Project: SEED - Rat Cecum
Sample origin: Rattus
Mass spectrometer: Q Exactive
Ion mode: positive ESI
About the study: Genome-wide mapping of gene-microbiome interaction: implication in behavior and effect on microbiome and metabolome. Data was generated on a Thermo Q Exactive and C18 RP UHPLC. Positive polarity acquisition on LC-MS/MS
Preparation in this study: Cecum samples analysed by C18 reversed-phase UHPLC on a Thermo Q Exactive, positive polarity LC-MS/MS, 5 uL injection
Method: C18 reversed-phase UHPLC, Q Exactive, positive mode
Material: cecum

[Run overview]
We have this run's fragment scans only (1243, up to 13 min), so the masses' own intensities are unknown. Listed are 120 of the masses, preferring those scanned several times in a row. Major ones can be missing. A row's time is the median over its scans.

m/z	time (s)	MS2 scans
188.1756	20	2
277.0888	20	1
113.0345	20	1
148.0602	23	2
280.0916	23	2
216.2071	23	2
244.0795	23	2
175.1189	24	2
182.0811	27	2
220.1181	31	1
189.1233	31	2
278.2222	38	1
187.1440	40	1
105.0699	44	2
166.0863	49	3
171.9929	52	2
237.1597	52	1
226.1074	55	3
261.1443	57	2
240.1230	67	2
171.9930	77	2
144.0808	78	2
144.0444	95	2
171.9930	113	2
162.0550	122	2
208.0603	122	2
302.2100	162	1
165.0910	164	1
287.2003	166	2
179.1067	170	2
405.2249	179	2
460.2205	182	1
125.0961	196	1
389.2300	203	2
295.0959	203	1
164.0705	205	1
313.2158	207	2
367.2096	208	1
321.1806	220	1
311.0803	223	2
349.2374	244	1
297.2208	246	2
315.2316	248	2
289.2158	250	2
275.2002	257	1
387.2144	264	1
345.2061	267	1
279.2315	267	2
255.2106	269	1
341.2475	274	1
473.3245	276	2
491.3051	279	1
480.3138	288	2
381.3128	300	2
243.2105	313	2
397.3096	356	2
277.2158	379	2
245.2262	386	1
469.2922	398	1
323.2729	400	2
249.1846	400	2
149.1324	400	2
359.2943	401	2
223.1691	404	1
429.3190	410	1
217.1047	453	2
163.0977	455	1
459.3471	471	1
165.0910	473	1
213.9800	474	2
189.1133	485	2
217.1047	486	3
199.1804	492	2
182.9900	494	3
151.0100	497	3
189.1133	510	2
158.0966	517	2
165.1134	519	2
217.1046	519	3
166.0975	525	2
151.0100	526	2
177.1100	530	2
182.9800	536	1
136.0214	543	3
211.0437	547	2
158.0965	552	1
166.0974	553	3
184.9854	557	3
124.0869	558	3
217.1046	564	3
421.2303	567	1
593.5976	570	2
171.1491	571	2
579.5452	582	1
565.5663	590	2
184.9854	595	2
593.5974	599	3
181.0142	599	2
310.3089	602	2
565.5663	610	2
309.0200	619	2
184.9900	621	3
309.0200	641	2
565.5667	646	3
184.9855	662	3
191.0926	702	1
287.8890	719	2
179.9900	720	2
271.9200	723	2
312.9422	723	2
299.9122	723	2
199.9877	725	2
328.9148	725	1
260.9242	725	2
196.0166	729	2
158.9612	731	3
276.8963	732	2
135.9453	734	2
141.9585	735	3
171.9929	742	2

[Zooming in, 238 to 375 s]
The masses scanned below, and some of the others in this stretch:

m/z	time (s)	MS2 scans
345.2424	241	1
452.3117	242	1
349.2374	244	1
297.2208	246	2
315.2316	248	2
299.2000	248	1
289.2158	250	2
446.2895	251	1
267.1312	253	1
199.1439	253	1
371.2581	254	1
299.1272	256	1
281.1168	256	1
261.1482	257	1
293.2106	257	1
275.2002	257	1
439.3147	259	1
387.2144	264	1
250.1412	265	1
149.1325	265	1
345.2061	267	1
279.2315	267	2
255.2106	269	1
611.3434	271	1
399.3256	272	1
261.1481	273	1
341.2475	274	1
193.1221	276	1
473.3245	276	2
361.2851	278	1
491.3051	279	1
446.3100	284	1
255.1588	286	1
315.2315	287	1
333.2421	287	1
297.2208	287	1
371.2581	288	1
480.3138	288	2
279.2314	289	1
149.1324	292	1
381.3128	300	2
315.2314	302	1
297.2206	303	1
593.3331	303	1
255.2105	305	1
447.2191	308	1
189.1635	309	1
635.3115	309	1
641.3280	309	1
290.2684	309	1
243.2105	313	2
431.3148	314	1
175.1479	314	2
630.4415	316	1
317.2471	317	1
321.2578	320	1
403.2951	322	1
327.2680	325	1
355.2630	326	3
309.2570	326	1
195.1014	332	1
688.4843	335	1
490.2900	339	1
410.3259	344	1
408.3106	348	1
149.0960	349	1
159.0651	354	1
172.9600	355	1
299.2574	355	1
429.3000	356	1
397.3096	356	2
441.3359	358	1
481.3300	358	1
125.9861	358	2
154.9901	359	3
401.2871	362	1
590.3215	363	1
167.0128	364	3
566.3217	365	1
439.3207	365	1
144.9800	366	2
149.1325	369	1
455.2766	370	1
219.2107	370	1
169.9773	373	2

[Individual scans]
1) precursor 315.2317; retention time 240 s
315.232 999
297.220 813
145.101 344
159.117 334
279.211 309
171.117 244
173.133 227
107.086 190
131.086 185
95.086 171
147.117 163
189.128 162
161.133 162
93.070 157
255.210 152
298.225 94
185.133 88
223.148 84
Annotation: Fragments: 297.220 C21H29O+, 279.211 C21H27+, 159.117 C12H15+, 145.101 C11H13+. The ion is C21H31O2+. Confidence 1.00. Likely class: Steroids and steroid derivatives.
Candidates for C21H30O2 [M+H]+, with the chance of each: 0.24 CC(=O)C1CCC2=C3CC=C4CC(O)CCC4(C)C3CCC21C; 0.76 something else

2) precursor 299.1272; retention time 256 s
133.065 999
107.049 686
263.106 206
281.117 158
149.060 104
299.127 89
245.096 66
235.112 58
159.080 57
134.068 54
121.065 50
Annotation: Fragment formulas: 133.065 C9H9O+, 107.049 C7H7O+. Putatively Enterolactone (C18H18O4, [M+H]+): O=C1OCC(Cc2cccc(O)c2)C1Cc1cccc(O)c1. Compound class: Lignans, neolignans and related compounds / Furanoid lignans.

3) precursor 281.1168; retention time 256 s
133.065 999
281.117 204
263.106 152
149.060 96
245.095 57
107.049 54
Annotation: Comes out with scan 2, and together they fit one molecule, C18H18O4, as [M+H]+ there and [M+H-H2O]+ here. So this ion is probably C18H17O3+.

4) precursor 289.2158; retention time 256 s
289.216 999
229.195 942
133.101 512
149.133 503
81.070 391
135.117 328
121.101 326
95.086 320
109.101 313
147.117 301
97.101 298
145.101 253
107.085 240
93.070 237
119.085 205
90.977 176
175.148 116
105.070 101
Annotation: Assigned ions: 229.195 C17H25+, 149.133 C11H17+, 135.117 C10H15+, 133.101 C10H13+, 121.101 C9H13+, 81.070 C6H9+. The ion is C19H29O2+. Confidence 1.00.

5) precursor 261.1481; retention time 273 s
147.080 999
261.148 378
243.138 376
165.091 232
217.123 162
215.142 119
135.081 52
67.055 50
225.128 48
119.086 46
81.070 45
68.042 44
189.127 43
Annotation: The ion is C16H21O3+. Confidence 1.00.

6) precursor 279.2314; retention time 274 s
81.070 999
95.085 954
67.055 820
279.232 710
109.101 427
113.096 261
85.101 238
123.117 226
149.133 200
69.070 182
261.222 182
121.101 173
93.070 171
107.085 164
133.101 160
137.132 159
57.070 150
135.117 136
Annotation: Fragment formulas: 95.085 C7H11+, 81.070 C6H9+, 67.055 C5H7+. The ion is C18H31O2+. Confidence 1.00. Likely class: Fatty Acyls.

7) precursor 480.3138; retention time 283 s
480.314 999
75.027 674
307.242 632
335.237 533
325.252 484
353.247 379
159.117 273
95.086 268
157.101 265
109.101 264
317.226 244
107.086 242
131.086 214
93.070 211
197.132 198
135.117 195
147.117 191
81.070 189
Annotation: Fragments: 335.237 C24H31O+, 325.252 C23H33O+, 75.027 C3H7S+. The ion is C27H46NO4S+. Confidence 0.97. Likely class: Steroids and steroid derivatives.

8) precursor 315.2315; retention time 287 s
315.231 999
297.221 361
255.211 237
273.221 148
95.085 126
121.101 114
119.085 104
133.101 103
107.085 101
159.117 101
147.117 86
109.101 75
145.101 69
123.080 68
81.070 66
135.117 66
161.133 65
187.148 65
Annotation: Peaks explained: 297.221 C21H29O+, 273.221 C19H29O+, 255.211 C19H27+, 121.101 C9H13+, 119.085 C9H11+, 95.085 C7H11+. The ion is C21H31O2+. Confidence 1.00. Likely class: Steroids and steroid derivatives.

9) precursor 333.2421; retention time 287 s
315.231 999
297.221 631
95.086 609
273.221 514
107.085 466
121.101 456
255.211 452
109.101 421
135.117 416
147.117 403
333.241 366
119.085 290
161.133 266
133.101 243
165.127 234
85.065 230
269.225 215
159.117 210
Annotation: Peaks explained: 315.231 C21H31O2+, 297.221 C21H29O+. Likely formula C21H32O3 ([M+H]+, ion C21H33O3+). Confidence 0.86.
Candidates for C21H32O3 [M+H]+, with the chance of each: 0.24 Alfaxalone, CC(=O)C1CCC2C3CCC4CC(O)CCC4(C)C3C(=O)CC12C; 0.06 CC(=O)C1CCC2C3CCC4CCC(O)CC4(C)C3C(=O)CC12C; 0.05 CC(=O)C1CCC2C3CCC4CCCC(O)C4(C)C3C(=O)CC12C; 0.05 CC(=O)C1CCC2C3CCC4CC(O)C(=O)CC4(C)C3CCC12C; 0.03 CC(=O)C1CCC2(C)C(CCC3C4CCC(=O)OC4(C)CCC32)C1 (in silico); 0.57 something else

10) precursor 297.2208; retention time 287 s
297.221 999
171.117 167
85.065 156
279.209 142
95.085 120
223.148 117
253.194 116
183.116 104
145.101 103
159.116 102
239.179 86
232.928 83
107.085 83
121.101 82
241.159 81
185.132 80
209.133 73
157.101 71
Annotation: Fragments: 223.148 C17H19+, 171.117 C13H15+, 95.085 C7H11+, 85.065 C5H9O+. The ion is C21H29O+. Confidence 0.96. Likely class: Steroids and steroid derivatives.

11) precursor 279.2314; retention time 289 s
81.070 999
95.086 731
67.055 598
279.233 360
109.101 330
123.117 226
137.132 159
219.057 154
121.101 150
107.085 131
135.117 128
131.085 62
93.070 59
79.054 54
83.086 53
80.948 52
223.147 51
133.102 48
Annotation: Fragments: 109.101 C8H13+, 95.086 C7H11+, 81.070 C6H9+, 67.055 C5H7+. The ion is C18H31O2+. Confidence 1.00. Likely class: Fatty Acyls.

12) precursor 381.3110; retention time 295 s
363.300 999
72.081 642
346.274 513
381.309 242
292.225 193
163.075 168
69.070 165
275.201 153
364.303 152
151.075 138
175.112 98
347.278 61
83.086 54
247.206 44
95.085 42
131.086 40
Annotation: Fragments: 363.300 C22H39N2O2+, 346.274 C22H36NO2+, 163.075 C10H11O2+, 72.081 C4H10N+. Likely formula C22H40N2O3 ([M+H]+, ion C22H41N2O3+). Confidence 0.95.

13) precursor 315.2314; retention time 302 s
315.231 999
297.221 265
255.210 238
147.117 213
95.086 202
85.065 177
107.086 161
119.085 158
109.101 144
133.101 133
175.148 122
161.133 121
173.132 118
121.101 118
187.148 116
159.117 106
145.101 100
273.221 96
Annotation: Fragment formulas: 297.221 C21H29O+, 255.210 C19H27+. The ion is C21H31O2+. Confidence 1.00. Likely class: Steroids and steroid derivatives.

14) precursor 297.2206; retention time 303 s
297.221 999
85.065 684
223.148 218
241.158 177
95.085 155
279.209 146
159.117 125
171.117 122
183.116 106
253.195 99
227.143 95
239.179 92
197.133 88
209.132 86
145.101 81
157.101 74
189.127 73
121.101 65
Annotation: Fragment formulas: 241.158 C17H21O+, 223.148 C17H19+, 171.117 C13H15+, 159.117 C12H15+, 95.085 C7H11+, 85.065 C5H9O+. The ion is C21H29O+. Confidence 0.96. Likely class: Steroids and steroid derivatives.

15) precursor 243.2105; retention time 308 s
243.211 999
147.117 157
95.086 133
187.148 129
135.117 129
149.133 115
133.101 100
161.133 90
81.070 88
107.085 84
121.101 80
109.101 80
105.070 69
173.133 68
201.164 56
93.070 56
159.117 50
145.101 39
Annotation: Assigned ions: 187.148 C14H19+, 147.117 C11H15+, 95.086 C7H11+. The ion is C18H27+. Confidence 1.00.

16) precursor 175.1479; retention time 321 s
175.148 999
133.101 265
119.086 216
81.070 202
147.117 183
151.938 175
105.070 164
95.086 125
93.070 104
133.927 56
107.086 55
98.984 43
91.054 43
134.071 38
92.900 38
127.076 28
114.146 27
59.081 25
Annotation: Assigned product ions: 133.101 C10H13+, 119.086 C9H11+, 81.070 C6H9+. The ion is C13H19+. Confidence 1.00.

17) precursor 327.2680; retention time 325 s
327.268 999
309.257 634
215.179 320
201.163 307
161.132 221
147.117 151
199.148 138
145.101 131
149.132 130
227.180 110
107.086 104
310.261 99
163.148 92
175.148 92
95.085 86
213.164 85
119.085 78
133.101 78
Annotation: Assigned product ions: 309.257 C23H33+, 215.179 C16H23+, 201.163 C15H21+, 161.132 C12H17+. The ion is C23H35O+. Confidence 1.00. Likely class: Steroids and steroid derivatives.
Candidates for C23H34O [M+H]+, with the chance of each: 0.07 C=C1C=CCC23CCC4C(CCC5CC(O)CCC54C)C2CCC13; 0.06 C#CC(C)C1CCC2C3CC=C4CC(O)CCC4(C)C3CCC12C; 0.03 CC1CC(O)CC2CCC3=C4CCC5CCCCC5C4=CCC3C12; 0.84 something else

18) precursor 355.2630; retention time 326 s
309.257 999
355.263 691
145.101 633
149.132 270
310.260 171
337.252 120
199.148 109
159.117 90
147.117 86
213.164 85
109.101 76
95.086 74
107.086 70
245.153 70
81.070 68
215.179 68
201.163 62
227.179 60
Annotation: The ion is C24H35O2+. Confidence 1.00. Likely class: Steroids and steroid derivatives.

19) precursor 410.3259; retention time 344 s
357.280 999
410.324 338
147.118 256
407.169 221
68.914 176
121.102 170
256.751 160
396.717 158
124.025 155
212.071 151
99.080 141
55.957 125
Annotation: Assigned ions: 357.280 C24H37O2+, 121.102 C9H13+, 99.080 C6H11O+. The ion is C24H44NO4+.

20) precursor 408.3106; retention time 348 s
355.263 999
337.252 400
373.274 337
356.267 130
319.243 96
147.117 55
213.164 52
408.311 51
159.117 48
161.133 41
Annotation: Fragment formulas: 373.274 C24H37O3+, 355.263 C24H35O2+, 337.252 C24H33O+, 319.243 C24H31+, 213.164 C16H21+, 147.117 C11H15+. Likely formula C24H38O4 ([M+NH4]+, ion C24H42NO4+). Confidence 0.95. Likely class: Steroids and steroid derivatives.
Candidates for C24H38O4 [M+NH4]+, with the chance of each: 0.28 12alpha-hydroxy-3-oxo-5beta-cholan-24-oate, CC(CCC(=O)O)C1CCC2C3CCC4CC(=O)CCC4(C)C3CC(O)C12C; 0.21 7alpha-hydroxy-3-oxo-5beta-cholan-24-oate, CC(CCC(=O)O)C1CCC2C3C(O)CC4CC(=O)CCC4(C)C3CCC12C; 0.03 CC(CCC(=O)O)C1CCC2C3CC(=O)C4CC(O)CCC4(C)C3CCC12C; 0.48 something else

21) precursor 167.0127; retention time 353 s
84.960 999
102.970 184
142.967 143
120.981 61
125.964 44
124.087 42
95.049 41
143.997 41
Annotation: Likely inorganic or metal-containing ion. Confidence 0.80.

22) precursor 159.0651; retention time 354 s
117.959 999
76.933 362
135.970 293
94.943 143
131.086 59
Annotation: Likely inorganic or metal-containing ion. Confidence 0.80.

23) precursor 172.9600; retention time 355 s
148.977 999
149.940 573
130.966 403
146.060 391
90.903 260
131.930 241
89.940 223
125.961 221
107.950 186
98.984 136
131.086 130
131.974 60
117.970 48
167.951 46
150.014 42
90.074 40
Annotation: Likely inorganic or metal-containing ion. Confidence 0.80.

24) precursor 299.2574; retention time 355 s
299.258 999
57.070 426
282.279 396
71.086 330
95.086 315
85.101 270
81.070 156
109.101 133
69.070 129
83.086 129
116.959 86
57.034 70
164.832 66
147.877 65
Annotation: Fragment formulas: 71.086 C5H11+, 57.070 C4H9+. Probably MG 15:0, C18H36O4, as [M+H-H2O]+. Confidence 0.77.

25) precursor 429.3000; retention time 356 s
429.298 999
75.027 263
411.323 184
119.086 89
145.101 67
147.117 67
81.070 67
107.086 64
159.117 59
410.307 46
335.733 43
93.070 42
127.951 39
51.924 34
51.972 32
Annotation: Assigned ions: 147.117 C11H15+, 145.101 C11H13+, 119.086 C9H11+. Best ion formula, uncertain: C27H41O4+.

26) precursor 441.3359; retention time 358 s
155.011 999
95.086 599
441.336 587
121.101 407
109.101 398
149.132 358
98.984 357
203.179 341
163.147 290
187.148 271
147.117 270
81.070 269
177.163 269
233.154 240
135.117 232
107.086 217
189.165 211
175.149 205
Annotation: Fragment formulas: 203.179 C15H23+, 163.147 C12H19+, 149.132 C11H17+, 121.101 C9H13+, 109.101 C8H13+, 95.086 C7H11+. The ion is C29H45O3+. Confidence 1.00.

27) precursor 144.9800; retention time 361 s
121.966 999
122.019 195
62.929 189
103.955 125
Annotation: Likely inorganic or metal-containing ion. Confidence 0.80.

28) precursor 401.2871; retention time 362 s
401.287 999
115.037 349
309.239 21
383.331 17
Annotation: Likely formula C20H42O6 ([M+Na]+, ion C20H42NaO6+). Confidence 0.85.

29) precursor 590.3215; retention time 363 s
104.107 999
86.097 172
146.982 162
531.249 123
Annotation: Peaks explained: 146.982 C2H5NaO4P+, 104.107 C5H14NO+, 86.097 C5H12N+. Tentatively the lipid LPC 22:6 (C30H50NO7P, [M+Na]+). Confidence 0.60.

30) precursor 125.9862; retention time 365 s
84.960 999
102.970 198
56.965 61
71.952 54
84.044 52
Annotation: Probably not a sample metabolite as such: calcium adduct ion, CaC3H4NO2+. Confidence 0.65.

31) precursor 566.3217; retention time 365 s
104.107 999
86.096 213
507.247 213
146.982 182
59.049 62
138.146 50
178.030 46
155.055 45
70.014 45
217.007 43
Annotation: Assigned ions: 104.107 C5H14NO+, 86.096 C5H12N+. Tentatively the lipid LPC 20:4 (C28H50NO7P, [M+Na]+). Confidence 0.54.

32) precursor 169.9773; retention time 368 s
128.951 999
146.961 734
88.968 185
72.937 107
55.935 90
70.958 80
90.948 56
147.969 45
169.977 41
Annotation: Likely inorganic or metal-containing ion. Confidence 0.80.

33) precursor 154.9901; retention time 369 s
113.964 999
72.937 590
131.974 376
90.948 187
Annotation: Likely inorganic or metal-containing ion. Confidence 0.80.

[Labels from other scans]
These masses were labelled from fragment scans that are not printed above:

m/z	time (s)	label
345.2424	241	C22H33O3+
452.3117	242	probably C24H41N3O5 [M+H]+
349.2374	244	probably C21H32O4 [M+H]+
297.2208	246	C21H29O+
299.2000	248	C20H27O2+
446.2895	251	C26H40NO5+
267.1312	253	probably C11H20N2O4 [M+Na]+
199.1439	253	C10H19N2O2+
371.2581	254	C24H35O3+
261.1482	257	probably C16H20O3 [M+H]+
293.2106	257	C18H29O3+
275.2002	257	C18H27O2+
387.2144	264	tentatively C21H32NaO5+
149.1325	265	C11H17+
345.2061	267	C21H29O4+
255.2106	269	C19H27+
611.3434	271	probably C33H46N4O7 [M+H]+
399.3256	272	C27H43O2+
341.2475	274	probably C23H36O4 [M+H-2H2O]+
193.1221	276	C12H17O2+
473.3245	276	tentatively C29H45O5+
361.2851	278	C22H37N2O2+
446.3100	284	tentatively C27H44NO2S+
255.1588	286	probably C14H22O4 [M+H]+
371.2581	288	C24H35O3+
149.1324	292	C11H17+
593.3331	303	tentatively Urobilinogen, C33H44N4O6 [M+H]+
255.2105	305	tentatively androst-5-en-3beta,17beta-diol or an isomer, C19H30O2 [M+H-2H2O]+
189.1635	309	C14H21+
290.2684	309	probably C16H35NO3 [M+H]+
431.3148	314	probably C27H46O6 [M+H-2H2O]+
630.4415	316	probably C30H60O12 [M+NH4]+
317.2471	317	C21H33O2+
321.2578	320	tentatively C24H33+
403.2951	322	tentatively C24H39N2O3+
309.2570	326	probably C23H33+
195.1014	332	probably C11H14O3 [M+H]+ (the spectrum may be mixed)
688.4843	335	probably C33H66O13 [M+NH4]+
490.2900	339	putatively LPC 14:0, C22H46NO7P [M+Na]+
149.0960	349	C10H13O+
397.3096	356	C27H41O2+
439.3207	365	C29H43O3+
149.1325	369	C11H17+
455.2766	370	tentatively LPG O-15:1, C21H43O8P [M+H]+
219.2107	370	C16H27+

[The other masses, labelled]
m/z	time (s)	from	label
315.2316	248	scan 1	C21H31O2+
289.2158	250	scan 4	C19H29O2+
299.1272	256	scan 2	putatively Enterolactone, C18H18O4 [M+H]+
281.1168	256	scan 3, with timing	probably [M+H-H2O]+ of the molecule that gives 299.1272 (putatively Enterolactone)
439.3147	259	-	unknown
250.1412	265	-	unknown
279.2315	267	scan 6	C18H31O2+
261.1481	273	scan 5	C16H21O3+
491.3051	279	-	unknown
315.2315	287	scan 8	C21H31O2+
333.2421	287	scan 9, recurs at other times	probably C21H32O3 [M+H]+ (perhaps background, or a peak's tail)
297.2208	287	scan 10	C21H29O+
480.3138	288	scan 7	C27H46NO4S+
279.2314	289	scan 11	C18H31O2+
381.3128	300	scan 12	probably C22H40N2O3 [M+H]+
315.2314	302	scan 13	C21H31O2+
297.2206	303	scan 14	C21H29O+
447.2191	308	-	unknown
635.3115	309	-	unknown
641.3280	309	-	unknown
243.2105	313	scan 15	C18H27+
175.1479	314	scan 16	C13H19+
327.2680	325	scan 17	C23H35O+
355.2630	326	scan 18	C24H35O2+
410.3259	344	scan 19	probably C24H44NO4+
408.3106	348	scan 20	probably C24H38O4 [M+NH4]+
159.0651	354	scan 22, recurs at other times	probably an inorganic or metal-containing ion (perhaps background, or a peak's tail)
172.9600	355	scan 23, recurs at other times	probably an inorganic or metal-containing ion (perhaps background, or a peak's tail)
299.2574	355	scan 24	likely MG 15:0, C18H36O4 [M+H-H2O]+
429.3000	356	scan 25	tentatively C27H41O4+
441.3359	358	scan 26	C29H45O3+
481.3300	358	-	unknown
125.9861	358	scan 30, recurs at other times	probably a calcium adduct ion (perhaps background, or a peak's tail)
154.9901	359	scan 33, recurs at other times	probably an inorganic or metal-containing ion (perhaps background, or a peak's tail)
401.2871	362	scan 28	probably C20H42O6 [M+Na]+
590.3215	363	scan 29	tentatively LPC 22:6, C30H50NO7P [M+Na]+
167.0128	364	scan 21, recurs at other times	probably an inorganic or metal-containing ion (perhaps background, or a peak's tail)
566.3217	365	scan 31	tentatively LPC 20:4, C28H50NO7P [M+Na]+
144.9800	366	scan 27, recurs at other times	probably an inorganic or metal-containing ion (perhaps background, or a peak's tail)
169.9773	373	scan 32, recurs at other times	probably an inorganic or metal-containing ion (perhaps background, or a peak's tail)

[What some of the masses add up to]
- At 256 s, 2 masses probably come from one molecule, putatively Enterolactone (C18H18O4): 299.1272 [M+H]+ and 281.1168 [M+H-H2O]+.